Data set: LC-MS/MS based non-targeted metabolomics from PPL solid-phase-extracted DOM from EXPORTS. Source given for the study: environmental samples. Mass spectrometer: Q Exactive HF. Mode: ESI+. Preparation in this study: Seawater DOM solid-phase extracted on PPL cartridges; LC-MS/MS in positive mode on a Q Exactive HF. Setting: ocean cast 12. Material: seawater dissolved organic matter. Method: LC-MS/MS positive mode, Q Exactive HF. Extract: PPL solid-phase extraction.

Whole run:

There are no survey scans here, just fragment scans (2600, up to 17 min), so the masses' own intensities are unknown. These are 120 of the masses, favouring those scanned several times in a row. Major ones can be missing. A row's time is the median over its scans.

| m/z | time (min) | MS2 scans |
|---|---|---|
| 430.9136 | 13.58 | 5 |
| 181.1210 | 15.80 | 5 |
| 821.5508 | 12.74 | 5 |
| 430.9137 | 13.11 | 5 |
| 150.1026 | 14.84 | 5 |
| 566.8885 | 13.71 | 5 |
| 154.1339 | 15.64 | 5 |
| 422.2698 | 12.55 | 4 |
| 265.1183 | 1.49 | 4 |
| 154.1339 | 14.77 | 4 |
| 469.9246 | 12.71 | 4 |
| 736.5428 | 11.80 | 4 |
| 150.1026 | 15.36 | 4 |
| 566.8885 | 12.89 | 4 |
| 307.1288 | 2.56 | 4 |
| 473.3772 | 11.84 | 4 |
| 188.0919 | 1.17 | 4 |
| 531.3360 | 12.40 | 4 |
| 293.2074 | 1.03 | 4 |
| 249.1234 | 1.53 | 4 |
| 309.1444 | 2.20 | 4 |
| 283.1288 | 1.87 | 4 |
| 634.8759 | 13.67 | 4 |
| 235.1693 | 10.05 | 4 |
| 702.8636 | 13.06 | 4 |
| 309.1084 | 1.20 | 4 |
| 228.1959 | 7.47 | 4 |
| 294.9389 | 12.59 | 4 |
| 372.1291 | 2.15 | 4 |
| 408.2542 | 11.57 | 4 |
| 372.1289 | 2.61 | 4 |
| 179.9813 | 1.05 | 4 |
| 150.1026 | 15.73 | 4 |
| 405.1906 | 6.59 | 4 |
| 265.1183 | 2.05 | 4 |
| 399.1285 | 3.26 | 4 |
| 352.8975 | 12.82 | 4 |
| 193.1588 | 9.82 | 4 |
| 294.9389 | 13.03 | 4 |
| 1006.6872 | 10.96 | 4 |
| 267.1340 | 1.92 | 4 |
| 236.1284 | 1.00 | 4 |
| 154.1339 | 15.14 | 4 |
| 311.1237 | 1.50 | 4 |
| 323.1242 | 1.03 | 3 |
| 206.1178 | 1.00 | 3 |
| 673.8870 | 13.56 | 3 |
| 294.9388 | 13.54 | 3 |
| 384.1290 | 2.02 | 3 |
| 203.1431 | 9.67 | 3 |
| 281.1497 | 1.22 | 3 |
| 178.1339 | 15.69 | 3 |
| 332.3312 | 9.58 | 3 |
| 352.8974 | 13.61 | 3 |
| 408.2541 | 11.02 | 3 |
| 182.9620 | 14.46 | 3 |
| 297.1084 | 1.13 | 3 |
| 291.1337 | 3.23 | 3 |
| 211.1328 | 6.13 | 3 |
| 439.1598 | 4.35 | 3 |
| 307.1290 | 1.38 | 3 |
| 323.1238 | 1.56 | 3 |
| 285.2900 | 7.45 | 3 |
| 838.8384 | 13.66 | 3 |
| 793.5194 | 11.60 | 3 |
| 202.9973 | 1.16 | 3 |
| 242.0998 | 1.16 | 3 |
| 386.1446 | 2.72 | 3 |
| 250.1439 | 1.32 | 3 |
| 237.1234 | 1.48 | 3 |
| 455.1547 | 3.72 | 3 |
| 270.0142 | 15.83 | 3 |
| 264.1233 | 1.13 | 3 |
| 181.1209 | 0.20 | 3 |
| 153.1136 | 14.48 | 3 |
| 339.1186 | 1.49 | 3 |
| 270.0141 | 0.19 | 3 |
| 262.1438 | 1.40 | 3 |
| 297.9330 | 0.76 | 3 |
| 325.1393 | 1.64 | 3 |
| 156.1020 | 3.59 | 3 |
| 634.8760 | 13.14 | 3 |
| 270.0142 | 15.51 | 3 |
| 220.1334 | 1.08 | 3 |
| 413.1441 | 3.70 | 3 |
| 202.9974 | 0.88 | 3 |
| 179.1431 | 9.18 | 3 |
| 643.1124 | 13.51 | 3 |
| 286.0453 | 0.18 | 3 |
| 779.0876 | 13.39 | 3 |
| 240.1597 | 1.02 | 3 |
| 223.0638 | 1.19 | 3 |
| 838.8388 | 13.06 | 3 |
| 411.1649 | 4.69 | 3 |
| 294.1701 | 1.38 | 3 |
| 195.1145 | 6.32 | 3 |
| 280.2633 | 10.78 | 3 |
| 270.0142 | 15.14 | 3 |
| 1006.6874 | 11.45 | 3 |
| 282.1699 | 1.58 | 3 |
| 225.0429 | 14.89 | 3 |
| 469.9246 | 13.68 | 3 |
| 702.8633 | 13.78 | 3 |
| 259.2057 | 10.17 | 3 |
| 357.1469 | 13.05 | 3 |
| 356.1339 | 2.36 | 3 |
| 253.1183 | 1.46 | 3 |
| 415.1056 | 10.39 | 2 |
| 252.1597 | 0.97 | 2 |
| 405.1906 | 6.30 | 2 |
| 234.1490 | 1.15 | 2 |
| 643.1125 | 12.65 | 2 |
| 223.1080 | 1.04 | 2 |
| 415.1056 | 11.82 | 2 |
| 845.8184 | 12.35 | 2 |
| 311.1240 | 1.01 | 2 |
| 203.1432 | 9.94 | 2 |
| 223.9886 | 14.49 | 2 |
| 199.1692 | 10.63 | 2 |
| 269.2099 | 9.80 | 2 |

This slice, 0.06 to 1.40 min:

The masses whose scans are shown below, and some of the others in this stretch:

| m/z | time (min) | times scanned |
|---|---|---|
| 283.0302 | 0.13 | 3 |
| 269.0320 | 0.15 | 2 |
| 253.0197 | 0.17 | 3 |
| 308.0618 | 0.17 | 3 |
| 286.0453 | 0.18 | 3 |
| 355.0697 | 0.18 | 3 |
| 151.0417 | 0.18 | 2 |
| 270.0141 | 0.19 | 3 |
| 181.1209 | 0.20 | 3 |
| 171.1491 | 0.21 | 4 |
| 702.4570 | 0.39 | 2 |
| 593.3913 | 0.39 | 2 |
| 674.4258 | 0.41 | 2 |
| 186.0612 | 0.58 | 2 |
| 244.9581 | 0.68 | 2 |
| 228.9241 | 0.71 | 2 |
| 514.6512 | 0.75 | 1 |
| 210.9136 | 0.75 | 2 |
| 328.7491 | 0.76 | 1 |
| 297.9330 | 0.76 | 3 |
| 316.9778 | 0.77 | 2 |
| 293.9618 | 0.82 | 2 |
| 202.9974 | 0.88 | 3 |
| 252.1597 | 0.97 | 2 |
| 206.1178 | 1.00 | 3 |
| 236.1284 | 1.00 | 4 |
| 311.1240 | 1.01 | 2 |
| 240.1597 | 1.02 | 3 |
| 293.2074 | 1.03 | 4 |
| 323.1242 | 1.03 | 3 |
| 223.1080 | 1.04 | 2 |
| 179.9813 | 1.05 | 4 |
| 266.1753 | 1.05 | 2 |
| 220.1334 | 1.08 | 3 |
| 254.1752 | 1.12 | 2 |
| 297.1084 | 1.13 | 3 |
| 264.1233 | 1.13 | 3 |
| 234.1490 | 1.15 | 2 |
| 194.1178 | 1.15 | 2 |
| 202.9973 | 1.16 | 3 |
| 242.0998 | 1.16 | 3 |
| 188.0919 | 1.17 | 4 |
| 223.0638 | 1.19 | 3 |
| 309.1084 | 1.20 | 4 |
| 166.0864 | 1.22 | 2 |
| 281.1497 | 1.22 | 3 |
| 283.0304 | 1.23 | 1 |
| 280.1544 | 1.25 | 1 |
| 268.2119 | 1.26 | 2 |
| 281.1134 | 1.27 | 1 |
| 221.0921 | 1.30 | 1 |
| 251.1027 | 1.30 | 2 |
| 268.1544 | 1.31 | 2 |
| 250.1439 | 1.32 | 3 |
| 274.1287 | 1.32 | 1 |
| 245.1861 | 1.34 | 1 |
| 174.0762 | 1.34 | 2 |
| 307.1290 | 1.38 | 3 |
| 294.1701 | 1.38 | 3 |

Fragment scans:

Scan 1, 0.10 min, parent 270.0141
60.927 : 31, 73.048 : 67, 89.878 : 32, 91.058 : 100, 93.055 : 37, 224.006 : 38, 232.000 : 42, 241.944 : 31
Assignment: Reads as siloxane background ion. A better scan would help confirm this.

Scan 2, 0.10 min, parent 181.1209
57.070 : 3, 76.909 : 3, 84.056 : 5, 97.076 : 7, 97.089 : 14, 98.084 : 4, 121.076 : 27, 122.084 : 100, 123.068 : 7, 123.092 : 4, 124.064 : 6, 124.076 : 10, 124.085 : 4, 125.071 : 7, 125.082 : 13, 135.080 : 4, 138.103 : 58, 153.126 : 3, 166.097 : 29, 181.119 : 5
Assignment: Low-mass fragments fit 138.103 C7H12N3+, 125.082 C5H9N4+, 125.071 C6H9N2O+, 124.076 C7H10NO+, 121.076 C7H9N2+, 84.056 C3H6N3+. No formula scored well. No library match.

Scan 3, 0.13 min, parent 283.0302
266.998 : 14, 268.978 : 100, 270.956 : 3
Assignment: Reads as inorganic or metal-containing ion.

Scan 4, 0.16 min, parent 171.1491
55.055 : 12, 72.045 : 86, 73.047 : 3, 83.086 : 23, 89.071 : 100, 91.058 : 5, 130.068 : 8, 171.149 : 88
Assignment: C9H19N2O+; most likely C9H18N2O as [M+H]+. No structure assigned.
Ranked candidates for C9H18N2O [M+H]+:
- 3-Cyclohexyl-1,1-dimethylurea, CN(C)C(=O)NC1CCCCC1: 0.14
- other: 0.86
Assigned peaks:
- 55.055 C4H7+ loss of C5H12N2O
- 72.045 C3H6NO+ loss of C6H13N
- 83.086 C6H11+ loss of C3H8N2O
- 89.071 C3H9N2O+ loss of C6H10
- 171.149 C9H19N2O+ precursor

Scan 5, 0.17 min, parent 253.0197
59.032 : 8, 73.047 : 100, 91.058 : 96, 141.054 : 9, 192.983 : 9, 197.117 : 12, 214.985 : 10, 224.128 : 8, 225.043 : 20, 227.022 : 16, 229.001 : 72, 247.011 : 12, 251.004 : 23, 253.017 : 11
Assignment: Probably not a sample metabolite as such: iron adduct ion, FeC7H17O4S+.

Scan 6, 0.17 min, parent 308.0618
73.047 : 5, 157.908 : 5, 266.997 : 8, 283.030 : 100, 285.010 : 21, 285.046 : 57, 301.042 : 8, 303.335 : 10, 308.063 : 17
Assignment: Reads as metal adduct ion.

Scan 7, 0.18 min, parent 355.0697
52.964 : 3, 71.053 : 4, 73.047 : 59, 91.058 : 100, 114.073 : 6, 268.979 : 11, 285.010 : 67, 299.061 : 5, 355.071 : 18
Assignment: Reads as siloxane background ion.

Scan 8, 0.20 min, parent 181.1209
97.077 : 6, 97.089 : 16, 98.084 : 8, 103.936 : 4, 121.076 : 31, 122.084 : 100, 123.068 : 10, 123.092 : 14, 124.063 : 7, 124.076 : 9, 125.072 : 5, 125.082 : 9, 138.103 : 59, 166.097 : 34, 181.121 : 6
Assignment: Low-mass fragments fit 138.103 C7H12N3+, 125.082 C5H9N4+, 125.072 C6H9N2O+, 124.076 C7H10NO+, 123.092 C7H11N2+, 121.076 C7H9N2+. No formula scored well. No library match.

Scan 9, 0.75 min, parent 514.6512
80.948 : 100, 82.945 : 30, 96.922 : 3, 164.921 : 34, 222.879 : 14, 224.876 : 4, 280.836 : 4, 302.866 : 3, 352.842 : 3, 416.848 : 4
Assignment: Reads as inorganic or metal-containing ion.

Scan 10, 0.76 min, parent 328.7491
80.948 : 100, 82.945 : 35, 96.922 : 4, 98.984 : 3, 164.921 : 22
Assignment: Reads as inorganic or metal-containing ion.

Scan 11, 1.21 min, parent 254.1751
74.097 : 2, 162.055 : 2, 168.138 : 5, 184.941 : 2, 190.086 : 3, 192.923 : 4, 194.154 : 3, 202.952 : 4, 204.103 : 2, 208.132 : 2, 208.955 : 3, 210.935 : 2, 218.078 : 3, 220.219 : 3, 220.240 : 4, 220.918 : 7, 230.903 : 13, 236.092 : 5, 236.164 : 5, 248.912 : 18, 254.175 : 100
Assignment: Tentative composition C14H24NO3+. A better scan would help confirm this.

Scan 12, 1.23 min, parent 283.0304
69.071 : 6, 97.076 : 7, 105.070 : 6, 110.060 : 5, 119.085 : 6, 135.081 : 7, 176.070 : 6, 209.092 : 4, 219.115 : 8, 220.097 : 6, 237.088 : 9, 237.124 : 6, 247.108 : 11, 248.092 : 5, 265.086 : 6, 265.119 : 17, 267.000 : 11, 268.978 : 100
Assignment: No formula scored well. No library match.

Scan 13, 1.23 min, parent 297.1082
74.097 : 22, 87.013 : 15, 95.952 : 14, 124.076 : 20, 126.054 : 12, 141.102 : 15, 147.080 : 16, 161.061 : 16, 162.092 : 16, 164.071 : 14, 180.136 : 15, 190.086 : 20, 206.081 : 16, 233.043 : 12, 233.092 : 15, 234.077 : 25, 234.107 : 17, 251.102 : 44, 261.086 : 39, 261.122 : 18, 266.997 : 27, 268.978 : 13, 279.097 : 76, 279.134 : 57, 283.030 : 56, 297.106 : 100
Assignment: C13H17N2O6+; most likely C13H16N2O6 as [M+H]+. No structure assigned.

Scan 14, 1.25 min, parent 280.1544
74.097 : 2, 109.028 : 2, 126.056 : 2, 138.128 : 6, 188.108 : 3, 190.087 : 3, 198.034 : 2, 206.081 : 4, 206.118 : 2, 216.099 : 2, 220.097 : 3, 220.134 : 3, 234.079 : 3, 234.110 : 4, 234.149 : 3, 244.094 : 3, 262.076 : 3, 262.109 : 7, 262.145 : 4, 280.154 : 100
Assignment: Composition C15H22NO4+; not identified further.
Assigned peaks:
- 74.097 C4H12N+
- 126.056 C6H8NO2+ loss of C9H14O2
- 138.128 C9H16N+ loss of C6H6O4
- 188.108 C12H14NO+ loss of C3H8O3
- 190.087 C11H12NO2+ loss of C4H10O2
- 206.081 C11H12NO3+ loss of C4H10O
- 206.118 C12H16NO2+ loss of C3H6O2
- 220.097 C12H14NO3+ loss of C3H8O
- 220.134 C13H18NO2+ loss of C2H4O2
- 234.149 C14H20NO2+ loss of CH2O2
- 262.145 C15H20NO3+ loss of H2O
- 280.154 C15H22NO4+ precursor

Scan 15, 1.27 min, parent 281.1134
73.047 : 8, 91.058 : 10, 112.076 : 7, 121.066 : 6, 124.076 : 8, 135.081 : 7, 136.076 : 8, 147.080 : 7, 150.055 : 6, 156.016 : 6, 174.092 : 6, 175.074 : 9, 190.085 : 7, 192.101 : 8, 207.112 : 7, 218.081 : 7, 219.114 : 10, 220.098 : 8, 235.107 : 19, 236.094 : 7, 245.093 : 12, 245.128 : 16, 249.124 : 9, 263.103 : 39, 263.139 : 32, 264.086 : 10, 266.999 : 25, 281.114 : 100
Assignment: Composition C13H17N2O5+; not identified further. A better scan would help confirm this.

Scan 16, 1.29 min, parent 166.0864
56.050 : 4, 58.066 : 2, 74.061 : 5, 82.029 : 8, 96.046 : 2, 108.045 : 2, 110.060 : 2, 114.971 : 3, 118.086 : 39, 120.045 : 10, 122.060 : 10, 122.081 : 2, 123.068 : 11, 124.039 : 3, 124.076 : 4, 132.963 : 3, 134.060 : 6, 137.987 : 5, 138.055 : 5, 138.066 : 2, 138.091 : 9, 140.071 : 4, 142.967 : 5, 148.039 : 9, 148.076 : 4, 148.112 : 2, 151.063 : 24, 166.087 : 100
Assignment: Composition C9H12NO2+; not identified further.
Assigned peaks:
- 56.050 C3H6N+ loss of C6H6O2
- 58.066 C3H8N+ loss of C6H4O2
- 74.061 C3H8NO+ loss of C6H4O
- 82.029 C4H4NO+ loss of C5H8O
- 96.046 C5H6NO+ loss of C4H6O
- 108.045 C6H6NO+ loss of C3H6O
- 110.060 C6H8NO+ loss of C3H4O
- 120.045 C7H6NO+ loss of C2H6O
- 122.060 C7H8NO+ loss of C2H4O
- 123.068 C7H9NO+•
- 124.039 C6H6NO2+ loss of C3H6
- 124.076 C7H10NO+ loss of C2H2O
- 134.060 C8H8NO+ loss of CH4O
- 138.055 C7H8NO2+ loss of C2H4
- 138.091 C8H12NO+ loss of CO
- 140.071 C7H10NO2+ loss of C2H2
- 148.076 C9H10NO+ loss of H2O
- 151.063 C8H9NO2+•
- 166.087 C9H12NO2+ precursor

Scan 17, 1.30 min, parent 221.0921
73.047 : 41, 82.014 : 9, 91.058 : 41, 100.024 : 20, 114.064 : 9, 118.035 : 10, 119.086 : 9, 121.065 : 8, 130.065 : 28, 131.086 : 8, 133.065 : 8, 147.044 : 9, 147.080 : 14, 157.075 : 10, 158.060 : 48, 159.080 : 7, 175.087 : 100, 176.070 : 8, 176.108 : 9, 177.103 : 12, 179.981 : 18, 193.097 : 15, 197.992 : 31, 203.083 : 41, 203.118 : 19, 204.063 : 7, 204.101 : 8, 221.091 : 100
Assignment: Composition C11H13N2O3+; not identified further. A better scan would help confirm this.

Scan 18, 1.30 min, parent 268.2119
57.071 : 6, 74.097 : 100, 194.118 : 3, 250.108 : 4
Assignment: Tentative composition C12H30NO5+.
Assigned peaks:
- 57.071 C4H9+

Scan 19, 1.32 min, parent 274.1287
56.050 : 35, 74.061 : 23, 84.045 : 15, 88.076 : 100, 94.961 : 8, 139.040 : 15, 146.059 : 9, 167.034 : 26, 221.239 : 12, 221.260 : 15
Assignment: Tentative composition C12H20NO6+.
Assigned peaks:
- 56.050 C3H6N+
- 74.061 C3H8NO+
- 84.045 C4H6NO+ loss of C8H14O5
- 88.076 C4H10NO+ loss of C8H10O5
- 139.040 C7H7O3+ loss of C5H13NO3

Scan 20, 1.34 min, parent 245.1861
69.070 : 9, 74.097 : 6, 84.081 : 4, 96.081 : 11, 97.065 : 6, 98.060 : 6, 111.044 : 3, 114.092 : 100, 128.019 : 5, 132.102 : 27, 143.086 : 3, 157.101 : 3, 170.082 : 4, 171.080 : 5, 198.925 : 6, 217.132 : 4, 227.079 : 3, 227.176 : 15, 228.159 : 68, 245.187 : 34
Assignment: Likely N-(6-aminohexanoyl)-6-aminohexanoic acid, NCCCCCC(=O)NCCCCCC(=O)O (C12H24N2O3, [M+H]+).
Ranked candidates for C12H24N2O3 [M+H]+:
- N-(6-aminohexanoyl)-6-aminohexanoic acid, NCCCCCC(=O)NCCCCCC(=O)O: 0.72
- other: 0.28
Assigned peaks:
- 69.070 C5H9+ loss of C7H16N2O3
- 74.097 C4H12N+ loss of C8H13NO3
- 96.081 C6H10N+ loss of C6H15NO3
- 97.065 C6H9O+ loss of C6H16N2O2
- 98.060 C5H8NO+ loss of C7H17NO2
- 114.092 C6H12NO+ loss of C6H13NO2
- 132.102 C6H14NO2+ loss of C6H11NO
- 227.176 C12H23N2O2+ loss of H2O
- 228.159 C12H22NO3+ loss of NH3
- 245.187 C12H25N2O3+ precursor

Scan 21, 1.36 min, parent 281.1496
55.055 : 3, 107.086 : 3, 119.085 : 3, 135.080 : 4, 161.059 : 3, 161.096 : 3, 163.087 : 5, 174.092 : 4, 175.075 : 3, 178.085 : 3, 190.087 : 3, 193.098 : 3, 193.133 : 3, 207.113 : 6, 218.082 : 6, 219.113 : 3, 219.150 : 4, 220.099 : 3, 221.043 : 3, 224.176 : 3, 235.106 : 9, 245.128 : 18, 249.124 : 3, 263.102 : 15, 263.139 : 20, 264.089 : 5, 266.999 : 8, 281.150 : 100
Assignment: Tentative composition C14H21N2O4+.
Assigned peaks:
- 55.055 C4H7+
- 107.086 C8H11+ loss of C6H10N2O4
- 119.085 C9H11+ loss of C5H10N2O4
- 135.080 C9H11O+ loss of C5H10N2O3
- 161.059 C10H9O2+ loss of C4H12N2O2
- 161.096 C11H13O+ loss of C3H8N2O3
- 163.087 C9H11N2O+ loss of C5H10O3
- 174.092 C11H12NO+ loss of C3H9NO3
- 190.087 C11H12NO2+ loss of C3H9NO2
- 193.098 C10H13N2O2+ loss of C4H8O2
- 193.133 C11H17N2O+ loss of C3H4O3
- 207.113 C11H15N2O2+ loss of C3H6O2
- 218.082 C12H12NO3+
- 219.113 C12H15N2O2+ loss of C2H6O2
- 219.150 C13H19N2O+ loss of CH2O3
- 245.128 C14H17N2O2+ loss of 2 H2O
- 249.124 C13H17N2O3+ loss of CH4O
- 263.139 C14H19N2O3+ loss of H2O
- 281.150 C14H21N2O4+ precursor

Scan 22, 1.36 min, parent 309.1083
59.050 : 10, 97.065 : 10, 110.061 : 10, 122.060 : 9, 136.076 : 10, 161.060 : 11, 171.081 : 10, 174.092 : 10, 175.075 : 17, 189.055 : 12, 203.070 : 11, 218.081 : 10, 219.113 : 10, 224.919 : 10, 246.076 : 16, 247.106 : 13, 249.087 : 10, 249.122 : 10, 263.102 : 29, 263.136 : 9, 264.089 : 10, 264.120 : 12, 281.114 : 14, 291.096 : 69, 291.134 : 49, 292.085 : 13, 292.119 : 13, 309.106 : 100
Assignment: Neutral losses: CO to 281.114, C2H4O2 to 249.087. Low-mass fragments fit 136.076 C8H10NO+, 110.061 C6H8NO+, 97.065 C6H9O+, 59.050 C3H7O+. No formula scored well. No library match.

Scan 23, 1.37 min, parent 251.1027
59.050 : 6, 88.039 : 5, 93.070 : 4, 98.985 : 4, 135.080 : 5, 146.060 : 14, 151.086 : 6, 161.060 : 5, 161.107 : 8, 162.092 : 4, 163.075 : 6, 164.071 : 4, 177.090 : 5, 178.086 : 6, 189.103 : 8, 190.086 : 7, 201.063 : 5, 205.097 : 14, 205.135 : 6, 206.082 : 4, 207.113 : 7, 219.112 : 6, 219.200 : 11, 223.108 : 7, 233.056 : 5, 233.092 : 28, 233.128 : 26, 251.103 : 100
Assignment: Composition C12H15N2O4+; not identified further.
Assigned peaks:
- 59.050 C3H7O+ loss of C9H8N2O3
- 88.039 C3H6NO2+ loss of C9H9NO2
- 93.070 C7H9+ loss of C5H6N2O4
- 135.080 C9H11O+ loss of C3H4N2O3
- 146.060 C9H8NO+ loss of C3H7NO3
- 161.060 C10H9O2+ loss of C2H6N2O2
- 161.107 C10H13N2+ loss of C2H2O4
- 162.092 C10H12NO+ loss of C2H3NO3
- 164.071 C9H10NO2+ loss of C3H5NO2
- 178.086 C10H12NO2+ loss of C2H3NO2
- 189.103 C11H13N2O+ loss of CH2O3
- 190.086 C11H12NO2+ loss of CH3NO2
- 205.097 C11H13N2O2+ loss of CH2O2
- 206.082 C11H12NO3+ loss of CH3NO
- 207.113 C11H15N2O2+ loss of CO2
- 223.108 C11H15N2O3+ loss of CO
- 251.103 C12H15N2O4+ precursor

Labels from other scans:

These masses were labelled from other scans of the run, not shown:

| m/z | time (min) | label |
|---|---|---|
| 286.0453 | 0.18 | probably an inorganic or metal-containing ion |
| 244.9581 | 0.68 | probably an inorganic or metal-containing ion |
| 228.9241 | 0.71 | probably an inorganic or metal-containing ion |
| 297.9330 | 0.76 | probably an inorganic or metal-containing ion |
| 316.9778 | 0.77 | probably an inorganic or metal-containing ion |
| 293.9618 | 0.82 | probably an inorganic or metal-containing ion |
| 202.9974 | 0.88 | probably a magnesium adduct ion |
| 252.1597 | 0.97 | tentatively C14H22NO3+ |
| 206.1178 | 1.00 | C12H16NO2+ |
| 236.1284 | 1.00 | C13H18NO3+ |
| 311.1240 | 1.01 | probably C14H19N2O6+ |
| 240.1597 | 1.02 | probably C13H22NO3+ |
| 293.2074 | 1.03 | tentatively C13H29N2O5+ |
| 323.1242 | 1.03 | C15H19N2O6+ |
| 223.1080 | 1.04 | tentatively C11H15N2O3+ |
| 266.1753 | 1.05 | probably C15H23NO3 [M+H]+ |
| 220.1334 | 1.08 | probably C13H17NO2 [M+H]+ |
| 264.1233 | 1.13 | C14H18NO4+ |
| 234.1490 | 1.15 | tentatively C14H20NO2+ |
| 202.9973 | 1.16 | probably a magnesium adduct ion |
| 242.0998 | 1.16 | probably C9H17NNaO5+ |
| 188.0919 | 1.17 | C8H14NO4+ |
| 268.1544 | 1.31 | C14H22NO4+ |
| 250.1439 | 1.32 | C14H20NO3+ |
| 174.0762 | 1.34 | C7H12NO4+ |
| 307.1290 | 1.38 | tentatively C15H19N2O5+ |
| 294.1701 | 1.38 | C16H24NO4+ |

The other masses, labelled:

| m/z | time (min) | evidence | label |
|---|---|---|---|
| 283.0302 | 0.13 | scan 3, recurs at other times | probably an inorganic or metal-containing ion (perhaps background, or a peak's tail) |
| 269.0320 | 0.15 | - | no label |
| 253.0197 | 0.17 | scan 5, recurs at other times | probably an iron adduct ion (perhaps background, or a peak's tail) |
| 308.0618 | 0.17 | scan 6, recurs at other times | probably a metal adduct ion (perhaps background, or a peak's tail) |
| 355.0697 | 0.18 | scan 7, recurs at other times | probably a siloxane background ion (perhaps background, or a peak's tail) |
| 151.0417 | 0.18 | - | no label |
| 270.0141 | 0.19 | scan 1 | probably a siloxane background ion |
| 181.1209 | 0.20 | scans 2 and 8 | no label |
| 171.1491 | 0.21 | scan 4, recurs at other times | probably C9H18N2O [M+H]+ (perhaps background, or a peak's tail) |
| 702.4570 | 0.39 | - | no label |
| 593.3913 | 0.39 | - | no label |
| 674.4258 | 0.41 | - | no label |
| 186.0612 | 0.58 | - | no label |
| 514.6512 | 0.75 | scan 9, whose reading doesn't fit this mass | no label |
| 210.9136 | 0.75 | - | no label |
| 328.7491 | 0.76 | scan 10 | probably an inorganic or metal-containing ion |
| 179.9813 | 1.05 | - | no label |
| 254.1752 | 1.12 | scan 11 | tentatively C14H24NO3+ |
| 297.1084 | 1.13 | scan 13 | probably C13H16N2O6 [M+H]+ |
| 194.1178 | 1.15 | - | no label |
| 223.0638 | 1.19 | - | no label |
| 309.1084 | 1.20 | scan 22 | no label |
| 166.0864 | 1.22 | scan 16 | C9H12NO2+ |
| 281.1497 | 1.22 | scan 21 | tentatively C14H21N2O4+ |
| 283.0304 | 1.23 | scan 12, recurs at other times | no label (perhaps background, or a peak's tail) |
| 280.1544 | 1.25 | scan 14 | C15H22NO4+ |
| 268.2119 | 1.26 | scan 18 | tentatively C12H30NO5+ |
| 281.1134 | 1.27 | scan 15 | probably C13H17N2O5+ |
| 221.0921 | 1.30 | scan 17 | probably C11H13N2O3+ |
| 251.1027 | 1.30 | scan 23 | C12H15N2O4+ |
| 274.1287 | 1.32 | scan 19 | tentatively C12H20NO6+ |
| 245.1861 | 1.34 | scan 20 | likely N-(6-aminohexanoyl)-6-aminohexanoic acid, C12H24N2O3 [M+H]+, usually a lab contaminant |